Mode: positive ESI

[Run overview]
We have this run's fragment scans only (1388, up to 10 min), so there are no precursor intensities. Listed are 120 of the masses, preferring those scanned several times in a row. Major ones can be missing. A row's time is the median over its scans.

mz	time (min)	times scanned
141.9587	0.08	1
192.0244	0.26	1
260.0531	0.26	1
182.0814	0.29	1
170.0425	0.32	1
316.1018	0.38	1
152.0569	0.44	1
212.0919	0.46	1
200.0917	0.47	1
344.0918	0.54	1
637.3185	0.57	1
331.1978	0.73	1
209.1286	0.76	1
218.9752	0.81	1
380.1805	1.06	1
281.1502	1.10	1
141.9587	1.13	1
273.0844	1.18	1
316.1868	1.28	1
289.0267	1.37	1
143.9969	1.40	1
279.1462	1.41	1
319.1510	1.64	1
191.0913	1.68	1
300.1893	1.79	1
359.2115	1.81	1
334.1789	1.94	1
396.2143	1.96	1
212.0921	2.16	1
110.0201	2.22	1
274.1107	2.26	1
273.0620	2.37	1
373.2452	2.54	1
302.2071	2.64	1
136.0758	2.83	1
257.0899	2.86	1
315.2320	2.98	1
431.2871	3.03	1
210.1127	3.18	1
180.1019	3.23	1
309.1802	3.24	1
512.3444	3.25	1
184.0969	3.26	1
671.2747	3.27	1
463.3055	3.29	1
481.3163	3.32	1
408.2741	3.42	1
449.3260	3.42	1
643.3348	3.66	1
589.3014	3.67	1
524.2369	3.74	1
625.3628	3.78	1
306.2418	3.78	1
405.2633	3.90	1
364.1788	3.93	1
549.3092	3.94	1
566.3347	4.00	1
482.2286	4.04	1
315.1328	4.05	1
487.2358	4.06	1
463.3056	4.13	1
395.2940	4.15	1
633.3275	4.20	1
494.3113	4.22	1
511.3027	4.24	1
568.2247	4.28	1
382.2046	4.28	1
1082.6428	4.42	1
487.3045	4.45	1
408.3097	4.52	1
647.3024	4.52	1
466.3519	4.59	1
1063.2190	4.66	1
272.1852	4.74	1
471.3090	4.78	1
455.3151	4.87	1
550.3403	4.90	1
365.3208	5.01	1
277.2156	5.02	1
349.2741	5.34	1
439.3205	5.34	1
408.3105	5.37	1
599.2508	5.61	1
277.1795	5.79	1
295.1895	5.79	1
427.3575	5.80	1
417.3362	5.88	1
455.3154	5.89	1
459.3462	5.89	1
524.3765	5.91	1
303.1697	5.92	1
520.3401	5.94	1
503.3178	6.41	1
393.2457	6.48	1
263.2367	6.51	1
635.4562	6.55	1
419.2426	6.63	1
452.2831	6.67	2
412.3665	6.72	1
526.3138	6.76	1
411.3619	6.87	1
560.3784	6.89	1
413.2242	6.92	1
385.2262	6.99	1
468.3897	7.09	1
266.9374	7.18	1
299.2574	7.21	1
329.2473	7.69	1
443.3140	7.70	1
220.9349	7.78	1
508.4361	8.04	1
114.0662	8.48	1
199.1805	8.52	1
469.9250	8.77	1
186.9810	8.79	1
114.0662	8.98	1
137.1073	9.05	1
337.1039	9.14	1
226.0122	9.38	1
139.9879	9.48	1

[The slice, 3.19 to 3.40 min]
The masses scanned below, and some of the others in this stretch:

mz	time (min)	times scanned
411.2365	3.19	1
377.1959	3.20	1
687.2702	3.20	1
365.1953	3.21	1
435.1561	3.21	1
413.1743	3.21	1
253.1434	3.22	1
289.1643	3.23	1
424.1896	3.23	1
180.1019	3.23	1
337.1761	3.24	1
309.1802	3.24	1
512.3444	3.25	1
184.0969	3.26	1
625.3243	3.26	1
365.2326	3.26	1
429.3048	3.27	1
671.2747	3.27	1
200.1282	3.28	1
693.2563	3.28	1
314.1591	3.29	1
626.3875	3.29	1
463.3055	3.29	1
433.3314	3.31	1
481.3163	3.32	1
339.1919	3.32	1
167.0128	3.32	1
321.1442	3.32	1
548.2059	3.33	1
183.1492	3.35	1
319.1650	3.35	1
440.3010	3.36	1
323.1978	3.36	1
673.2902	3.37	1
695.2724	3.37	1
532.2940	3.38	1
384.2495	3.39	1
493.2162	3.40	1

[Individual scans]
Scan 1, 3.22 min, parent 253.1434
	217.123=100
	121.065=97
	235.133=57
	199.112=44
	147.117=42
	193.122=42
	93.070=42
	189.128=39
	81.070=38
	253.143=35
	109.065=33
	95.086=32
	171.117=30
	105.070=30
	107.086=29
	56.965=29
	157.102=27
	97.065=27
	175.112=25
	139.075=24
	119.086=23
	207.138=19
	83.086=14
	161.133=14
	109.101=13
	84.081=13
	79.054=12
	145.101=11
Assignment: Losses from the precursor: H2O to 235.133, 2 H2O to 217.123, 3 H2O to 199.112, C2H4O2 to 193.122. Small ions: 161.133 C12H17+, 147.117 C11H15+, 145.101 C11H13+, 119.086 C9H11+, 109.101 C8H13+, 107.086 C8H11+, 105.070 C8H9+, 97.065 C6H9O+, 95.086 C7H11+, 93.070 C7H9+, 84.081 C5H10N+, 83.086 C6H11+, 81.070 C6H9+, 79.054 C6H7+.

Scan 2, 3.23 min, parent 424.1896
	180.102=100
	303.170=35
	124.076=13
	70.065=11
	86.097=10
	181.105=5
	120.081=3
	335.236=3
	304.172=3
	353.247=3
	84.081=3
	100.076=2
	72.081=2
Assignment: Small ions: 86.097 C5H12N+, 70.065 C4H8N+. Formula candidates: C20H30N3O5S+ 0.16.

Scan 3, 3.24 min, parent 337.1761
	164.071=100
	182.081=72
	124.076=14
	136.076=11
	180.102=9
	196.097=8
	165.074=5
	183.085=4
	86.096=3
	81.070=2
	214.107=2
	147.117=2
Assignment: Tentative composition C20H26NaO3+. Another ion of the same compound would help confirm this. Much of the strong signal is not assigned to this ion.

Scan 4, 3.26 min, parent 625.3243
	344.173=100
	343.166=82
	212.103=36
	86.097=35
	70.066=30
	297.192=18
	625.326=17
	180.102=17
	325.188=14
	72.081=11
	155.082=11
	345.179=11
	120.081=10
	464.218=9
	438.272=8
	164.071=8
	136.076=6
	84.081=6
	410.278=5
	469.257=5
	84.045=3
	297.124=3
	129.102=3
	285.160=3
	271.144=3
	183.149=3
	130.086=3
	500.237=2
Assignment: Small ions: 120.081 C8H10N+, 86.097 C5H12N+, 84.081 C5H10N+, 72.081 C4H10N+, 70.066 C4H8N+. Often a marker: 86.097 (leucine or isoleucine immonium), 70.066 (proline immonium); isomers are possible. Formula candidates: C33H45N4O8+ 0.09.

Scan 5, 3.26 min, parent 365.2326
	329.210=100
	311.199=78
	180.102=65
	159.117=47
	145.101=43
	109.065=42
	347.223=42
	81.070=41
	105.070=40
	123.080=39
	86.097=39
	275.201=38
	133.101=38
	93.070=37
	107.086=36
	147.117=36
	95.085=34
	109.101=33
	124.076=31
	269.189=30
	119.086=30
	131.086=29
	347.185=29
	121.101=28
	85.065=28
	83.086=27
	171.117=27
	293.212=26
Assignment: Losses from the precursor: H2O to 347.223, 2 H2O to 329.210. Small ions: 171.117 C13H15+, 159.117 C12H15+, 147.117 C11H15+, 145.101 C11H13+, 133.101 C10H13+, 131.086 C10H11+, 124.076 C7H10NO+, 121.101 C9H13+, 119.086 C9H11+, 109.101 C8H13+, 109.065 C7H9O+, 107.086 C8H11+, 105.070 C8H9+, 95.085 C7H11+, 93.070 C7H9+, 86.097 C5H12N+, 83.086 C6H11+, 81.070 C6H9+. Often a marker: 86.097 (leucine or isoleucine immonium); isomers are possible.

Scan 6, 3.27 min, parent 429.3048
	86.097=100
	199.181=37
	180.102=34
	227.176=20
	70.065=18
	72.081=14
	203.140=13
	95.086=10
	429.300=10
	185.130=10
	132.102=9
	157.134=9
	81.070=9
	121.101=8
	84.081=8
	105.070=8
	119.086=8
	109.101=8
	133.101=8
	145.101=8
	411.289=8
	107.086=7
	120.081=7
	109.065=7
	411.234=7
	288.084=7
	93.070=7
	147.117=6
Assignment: Ion C21H41N4O5+, likely [M+H]+ of C21H40N4O5; structure open. This scan alone may not settle the call. Confidence 0.74.
Assigned peaks: m/z 227.176 C12H23N2O2+ | m/z 203.140 C9H19N2O3+ | m/z 199.181 C11H23N2O+ | m/z 180.102 C10H14NO2+ | m/z 157.134 C8H17N2O+ | m/z 147.117 C11H15+ | m/z 145.101 C11H13+ | m/z 133.101 C10H13+ | m/z 132.102 C6H14NO2+ | m/z 121.101 C9H13+ | m/z 120.081 C8H10N+ | m/z 119.086 C9H11+ | m/z 109.101 C8H13+ | m/z 109.065 C7H9O+ | m/z 107.086 C8H11+ | m/z 105.070 C8H9+ | m/z 95.086 C7H11+ | m/z 93.070 C7H9+ | m/z 86.097 C5H12N+ | m/z 84.081 C5H10N+ | m/z 81.070 C6H9+ | m/z 72.081 C4H10N+ | m/z 70.065 C4H8N+

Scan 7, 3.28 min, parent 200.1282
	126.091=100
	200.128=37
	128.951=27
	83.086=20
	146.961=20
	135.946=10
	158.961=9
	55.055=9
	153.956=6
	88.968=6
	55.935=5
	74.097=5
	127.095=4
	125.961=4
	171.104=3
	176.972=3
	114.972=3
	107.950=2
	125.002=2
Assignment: Ion C10H18NO3+, likely [M+H]+ of C10H17NO3; structure open. Confidence 0.85.
Assigned peaks: m/z 200.128 precursor | m/z 126.091 C7H12NO+ loss of C3H6O2 | m/z 83.086 C6H11+ | m/z 74.097 C4H12N+ | m/z 55.055 C4H7+

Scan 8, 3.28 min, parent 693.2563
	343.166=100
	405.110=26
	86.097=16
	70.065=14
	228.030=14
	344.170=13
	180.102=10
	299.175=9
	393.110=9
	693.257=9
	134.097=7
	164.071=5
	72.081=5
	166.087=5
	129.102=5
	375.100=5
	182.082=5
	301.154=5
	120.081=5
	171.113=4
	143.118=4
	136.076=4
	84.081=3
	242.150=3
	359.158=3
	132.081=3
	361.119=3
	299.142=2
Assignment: Small ions: 134.097 C9H12N+, 86.097 C5H12N+, 72.081 C4H10N+, 70.065 C4H8N+. Often a marker: 86.097 (leucine or isoleucine immonium); isomers are possible. Formula candidates: C25H45N2O20+ 0.41.

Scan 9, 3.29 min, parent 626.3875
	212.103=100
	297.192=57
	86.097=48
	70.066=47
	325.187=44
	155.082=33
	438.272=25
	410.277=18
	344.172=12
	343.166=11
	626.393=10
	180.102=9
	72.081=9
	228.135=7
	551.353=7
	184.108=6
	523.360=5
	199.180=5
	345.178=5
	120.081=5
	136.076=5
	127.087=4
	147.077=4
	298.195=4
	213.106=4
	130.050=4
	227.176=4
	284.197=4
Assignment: [M+H]+ of C29H51N7O8; a weak lead is CCC(C)C(NC(=O)CNC(=O)C(CC(C)C)NC(=O)C1CCCN1)C(=O)NC(C(=O)NCC(=O)NCC(=O)O)C(C)CC or something close to it. Confidence 0.51. Class: Polypeptides.
Assigned peaks: m/z 626.393 precursor | m/z 551.353 C27H47N6O6+ loss of C2H5NO2 | m/z 523.360 C26H47N6O5+ | m/z 438.272 C21H36N5O5+ | m/z 228.135 C10H18N3O3+ | m/z 212.103 C9H14N3O3+ | m/z 199.180 C11H23N2O+ | m/z 184.108 C8H14N3O2+ | m/z 180.102 C10H14NO2+ | m/z 155.082 C7H11N2O2+ | m/z 147.077 C5H11N2O3+ | m/z 136.076 C8H10NO+ | m/z 127.087 C6H11N2O+ | m/z 120.081 C8H10N+ | m/z 86.097 C5H12N+ | m/z 72.081 C4H10N+ | m/z 70.066 C4H8N+

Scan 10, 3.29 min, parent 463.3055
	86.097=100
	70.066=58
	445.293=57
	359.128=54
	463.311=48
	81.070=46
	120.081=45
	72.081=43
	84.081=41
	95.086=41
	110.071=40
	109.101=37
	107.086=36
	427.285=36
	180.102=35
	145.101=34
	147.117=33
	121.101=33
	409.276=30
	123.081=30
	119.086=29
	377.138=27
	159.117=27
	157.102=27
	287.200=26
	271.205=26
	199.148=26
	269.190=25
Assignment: Losses from the precursor: 2 H2O to 427.285, 3 H2O to 409.276. Small ions: 159.117 C12H15+, 157.102 C12H13+, 147.117 C11H15+, 145.101 C11H13+, 121.101 C9H13+, 120.081 C8H10N+, 119.086 C9H11+, 109.101 C8H13+, 107.086 C8H11+, 95.086 C7H11+, 86.097 C5H12N+, 84.081 C5H10N+, 81.070 C6H9+, 72.081 C4H10N+, 70.066 C4H8N+. Often a marker: 120.081 (phenylalanine immonium), 86.097 (leucine or isoleucine immonium), 84.081 (lysine or pipecolate immonium); isomers are possible.

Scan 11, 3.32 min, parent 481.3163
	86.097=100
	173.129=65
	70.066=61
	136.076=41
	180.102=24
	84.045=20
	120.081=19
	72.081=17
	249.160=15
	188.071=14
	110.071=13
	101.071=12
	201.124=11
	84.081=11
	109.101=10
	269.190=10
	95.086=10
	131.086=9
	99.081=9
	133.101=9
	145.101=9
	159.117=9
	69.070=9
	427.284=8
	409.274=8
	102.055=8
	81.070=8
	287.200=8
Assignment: Small ions: 159.117 C12H15+, 145.101 C11H13+, 136.076 C8H10NO+, 133.101 C10H13+, 131.086 C10H11+, 120.081 C8H10N+, 109.101 C8H13+, 102.055 C4H8NO2+, 101.071 C4H9N2O+, 95.086 C7H11+, 86.097 C5H12N+, 84.081 C5H10N+, 84.045 C4H6NO+, 81.070 C6H9+, 72.081 C4H10N+, 70.066 C4H8N+, 69.070 C5H9+. Often a marker: 136.076 (tyrosine immonium), 120.081 (phenylalanine immonium), 86.097 (leucine or isoleucine immonium); isomers are possible.

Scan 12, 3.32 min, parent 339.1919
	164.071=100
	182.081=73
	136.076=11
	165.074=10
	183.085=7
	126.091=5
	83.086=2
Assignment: Formula candidates: C17H27N2O5+ 0.66. Under C17H27N2O5+: peaks explained: 182.081 C9H12NO3+, 164.071 C9H10NO2+, 136.076 C8H10NO+, 126.091 C7H12NO+.

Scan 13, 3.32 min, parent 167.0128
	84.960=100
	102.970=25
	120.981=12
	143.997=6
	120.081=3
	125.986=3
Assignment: Likely inorganic or metal-containing ion. Confidence 0.80.

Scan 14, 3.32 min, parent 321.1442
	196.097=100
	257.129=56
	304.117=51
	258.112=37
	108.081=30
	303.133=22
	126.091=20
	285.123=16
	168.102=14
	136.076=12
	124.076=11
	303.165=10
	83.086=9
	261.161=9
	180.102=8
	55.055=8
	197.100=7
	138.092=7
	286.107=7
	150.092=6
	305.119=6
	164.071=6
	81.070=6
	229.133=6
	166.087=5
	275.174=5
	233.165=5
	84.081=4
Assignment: Tentative composition C16H21N2O5+. Confidence 0.77.
Assigned peaks: m/z 304.117 C16H18NO5+ loss of NH3 | m/z 303.133 C16H19N2O4+ loss of H2O | m/z 286.107 C16H16NO4+ loss of H2O + NH3 | m/z 285.123 C16H17N2O3+ loss of 2 H2O | m/z 258.112 C15H16NO3+ loss of CH5NO2 | m/z 257.129 C15H17N2O2+ loss of CH2O2 + H2O | m/z 233.165 C14H21N2O+ loss of C2O4 | m/z 229.133 C14H17N2O+ loss of C2H4O4 | m/z 196.097 C10H14NO3+ | m/z 180.102 C10H14NO2+ | m/z 168.102 C9H14NO2+ | m/z 166.087 C9H12NO2+ | m/z 164.071 C9H10NO2+ | m/z 150.092 C9H12NO+ | m/z 138.092 C8H12NO+ | m/z 136.076 C8H10NO+ | m/z 126.091 C7H12NO+ | m/z 124.076 C7H10NO+ | m/z 108.081 C7H10N+ | m/z 84.081 C5H10N+ | m/z 83.086 C6H11+ | m/z 81.070 C6H9+ | m/z 55.055 C4H7+

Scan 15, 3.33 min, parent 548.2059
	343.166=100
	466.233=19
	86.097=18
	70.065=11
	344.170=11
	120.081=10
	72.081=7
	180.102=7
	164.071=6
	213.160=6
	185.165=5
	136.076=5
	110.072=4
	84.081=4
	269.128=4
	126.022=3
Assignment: Small ions: 136.076 C8H10NO+, 120.081 C8H10N+, 86.097 C5H12N+, 72.081 C4H10N+, 70.065 C4H8N+. Often a marker: 86.097 (leucine or isoleucine immonium); isomers are possible.

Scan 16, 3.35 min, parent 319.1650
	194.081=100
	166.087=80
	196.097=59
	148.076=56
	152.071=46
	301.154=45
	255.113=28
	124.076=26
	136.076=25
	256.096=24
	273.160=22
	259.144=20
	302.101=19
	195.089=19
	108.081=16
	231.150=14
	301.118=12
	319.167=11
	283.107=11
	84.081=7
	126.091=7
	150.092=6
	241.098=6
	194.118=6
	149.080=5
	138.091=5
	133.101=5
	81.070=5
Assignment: Ion C17H23N2O4+, likely [M+H]+ of C17H22N2O4; structure open. This scan alone may not settle the call. Confidence 0.76.
Assigned peaks: m/z 319.167 precursor | m/z 301.154 C17H21N2O3+ loss of H2O | m/z 273.160 C16H21N2O2+ loss of CH2O2 | m/z 259.144 C15H19N2O2+ loss of C2H4O2 | m/z 256.096 C15H14NO3+ | m/z 255.113 C15H15N2O2+ | m/z 241.098 C14H13N2O2+ | m/z 231.150 C14H19N2O+ loss of C3H4O3 | m/z 196.097 C10H14NO3+ | m/z 195.089 C10H13NO3+• | m/z 194.118 C11H16NO2+ | m/z 194.081 C10H12NO3+ | m/z 166.087 C9H12NO2+ | m/z 152.071 C8H10NO2+ | m/z 150.092 C9H12NO+ | m/z 148.076 C9H10NO+ | m/z 138.091 C8H12NO+ | m/z 136.076 C8H10NO+ | m/z 133.101 C10H13+ | m/z 126.091 C7H12NO+ | m/z 124.076 C7H10NO+ | m/z 108.081 C7H10N+ | m/z 84.081 C5H10N+ | m/z 81.070 C6H9+

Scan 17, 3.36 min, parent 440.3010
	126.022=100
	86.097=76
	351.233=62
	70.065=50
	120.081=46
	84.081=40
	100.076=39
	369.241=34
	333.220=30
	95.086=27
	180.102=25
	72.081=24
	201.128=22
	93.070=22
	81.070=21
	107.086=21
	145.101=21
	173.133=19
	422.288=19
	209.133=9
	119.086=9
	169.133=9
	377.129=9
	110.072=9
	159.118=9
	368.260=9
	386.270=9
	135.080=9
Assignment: Tentative composition C24H42NO6+. This spectrum alone may not be enough to confirm it. Confidence 0.63.
Assigned peaks: m/z 422.288 C24H40NO5+ loss of H2O | m/z 386.270 C24H36NO3+ loss of 3 H2O | m/z 369.241 C24H33O3+ | m/z 368.260 C24H34NO2+ | m/z 351.233 C24H31O2+ | m/z 209.133 C16H17+ | m/z 201.128 C14H17O+ | m/z 180.102 C10H14NO2+ | m/z 173.133 C13H17+ | m/z 159.118 C12H15+ | m/z 145.101 C11H13+ | m/z 135.080 C9H11O+ | m/z 119.086 C9H11+ | m/z 107.086 C8H11+ | m/z 95.086 C7H11+ | m/z 93.070 C7H9+ | m/z 81.070 C6H9+

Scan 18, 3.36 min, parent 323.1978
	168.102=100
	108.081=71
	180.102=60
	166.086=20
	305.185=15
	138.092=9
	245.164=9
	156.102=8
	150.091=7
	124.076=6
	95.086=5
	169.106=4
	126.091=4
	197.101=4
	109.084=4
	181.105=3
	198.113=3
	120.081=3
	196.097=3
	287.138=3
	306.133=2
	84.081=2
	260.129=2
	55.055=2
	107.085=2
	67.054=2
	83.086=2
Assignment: Tentative composition C17H27N2O4+. Confidence 0.64.
Assigned peaks: m/z 305.185 C17H25N2O3+ loss of H2O | m/z 245.164 C15H21N2O+ loss of C2H6O3 | m/z 180.102 C10H14NO2+ | m/z 168.102 C9H14NO2+ | m/z 166.086 C9H12NO2+ | m/z 156.102 C8H14NO2+ | m/z 150.091 C9H12NO+ | m/z 138.092 C8H12NO+ | m/z 126.091 C7H12NO+ | m/z 124.076 C7H10NO+ | m/z 108.081 C7H10N+ | m/z 95.086 C7H11+

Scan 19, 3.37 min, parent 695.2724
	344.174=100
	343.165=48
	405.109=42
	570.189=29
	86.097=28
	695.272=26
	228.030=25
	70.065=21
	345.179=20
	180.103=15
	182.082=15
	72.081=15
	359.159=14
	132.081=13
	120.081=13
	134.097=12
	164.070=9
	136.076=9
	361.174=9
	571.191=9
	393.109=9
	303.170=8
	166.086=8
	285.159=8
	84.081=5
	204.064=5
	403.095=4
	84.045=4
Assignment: Small ions: 136.076 C8H10NO+, 134.097 C9H12N+, 132.081 C9H10N+, 120.081 C8H10N+, 86.097 C5H12N+, 84.081 C5H10N+, 72.081 C4H10N+, 70.065 C4H8N+. Often a marker: 86.097 (leucine or isoleucine immonium), 70.065 (proline immonium); isomers are possible.

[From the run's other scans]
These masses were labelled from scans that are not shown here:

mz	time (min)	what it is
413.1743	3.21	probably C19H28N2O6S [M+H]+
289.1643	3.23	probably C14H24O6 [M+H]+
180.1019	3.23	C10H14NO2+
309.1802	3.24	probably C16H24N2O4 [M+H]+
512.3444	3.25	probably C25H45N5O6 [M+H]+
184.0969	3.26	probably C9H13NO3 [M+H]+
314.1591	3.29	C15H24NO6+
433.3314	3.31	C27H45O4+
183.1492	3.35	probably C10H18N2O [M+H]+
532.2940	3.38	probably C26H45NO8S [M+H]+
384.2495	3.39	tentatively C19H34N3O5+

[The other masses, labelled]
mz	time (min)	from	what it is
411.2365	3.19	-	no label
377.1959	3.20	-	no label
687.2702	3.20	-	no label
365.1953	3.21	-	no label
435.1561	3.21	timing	probably [M+Na]+ of the molecule that gives 413.1743 (C19H28N2O6S)
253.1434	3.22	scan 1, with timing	probably [M+H-2H2O]+ of the molecule that gives 289.1643 (C14H24O6)
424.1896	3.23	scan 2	no label
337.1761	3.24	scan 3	tentatively C20H26NaO3+ (the spectrum may be mixed)
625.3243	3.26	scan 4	no label
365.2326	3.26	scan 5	no label
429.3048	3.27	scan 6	probably C21H40N4O5 [M+H]+
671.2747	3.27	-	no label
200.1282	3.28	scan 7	probably C10H17NO3 [M+H]+
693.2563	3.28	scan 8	no label
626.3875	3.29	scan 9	tentatively CCC(C)C(NC(=O)CNC(=O)C(CC(C)C)NC(=O)C1CCCN1)C(=O)NC(C(=O)NCC(=O)NCC(=O)O)C(C)CC or an isomer, C29H51N7O8 [M+H]+
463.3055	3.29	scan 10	no label
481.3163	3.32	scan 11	no label
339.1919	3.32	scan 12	no label
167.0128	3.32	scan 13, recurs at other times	probably an inorganic or metal-containing ion (perhaps background, or a peak's tail)
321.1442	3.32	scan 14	tentatively C16H21N2O5+
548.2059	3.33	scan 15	no label
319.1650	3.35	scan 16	probably C17H22N2O4 [M+H]+
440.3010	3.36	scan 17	tentatively C24H42NO6+
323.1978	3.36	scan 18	tentatively C17H27N2O4+
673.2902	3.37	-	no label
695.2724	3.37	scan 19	no label
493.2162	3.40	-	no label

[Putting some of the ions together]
- At 3.21 min, 2 masses probably come from one molecule, C19H28N2O6S: 413.1743 [M+H]+ and 435.1561 [M+Na]+.
- At 3.23 min, 2 masses probably come from one molecule, C14H24O6: 289.1643 [M+H]+ and 253.1434 [M+H-2H2O]+.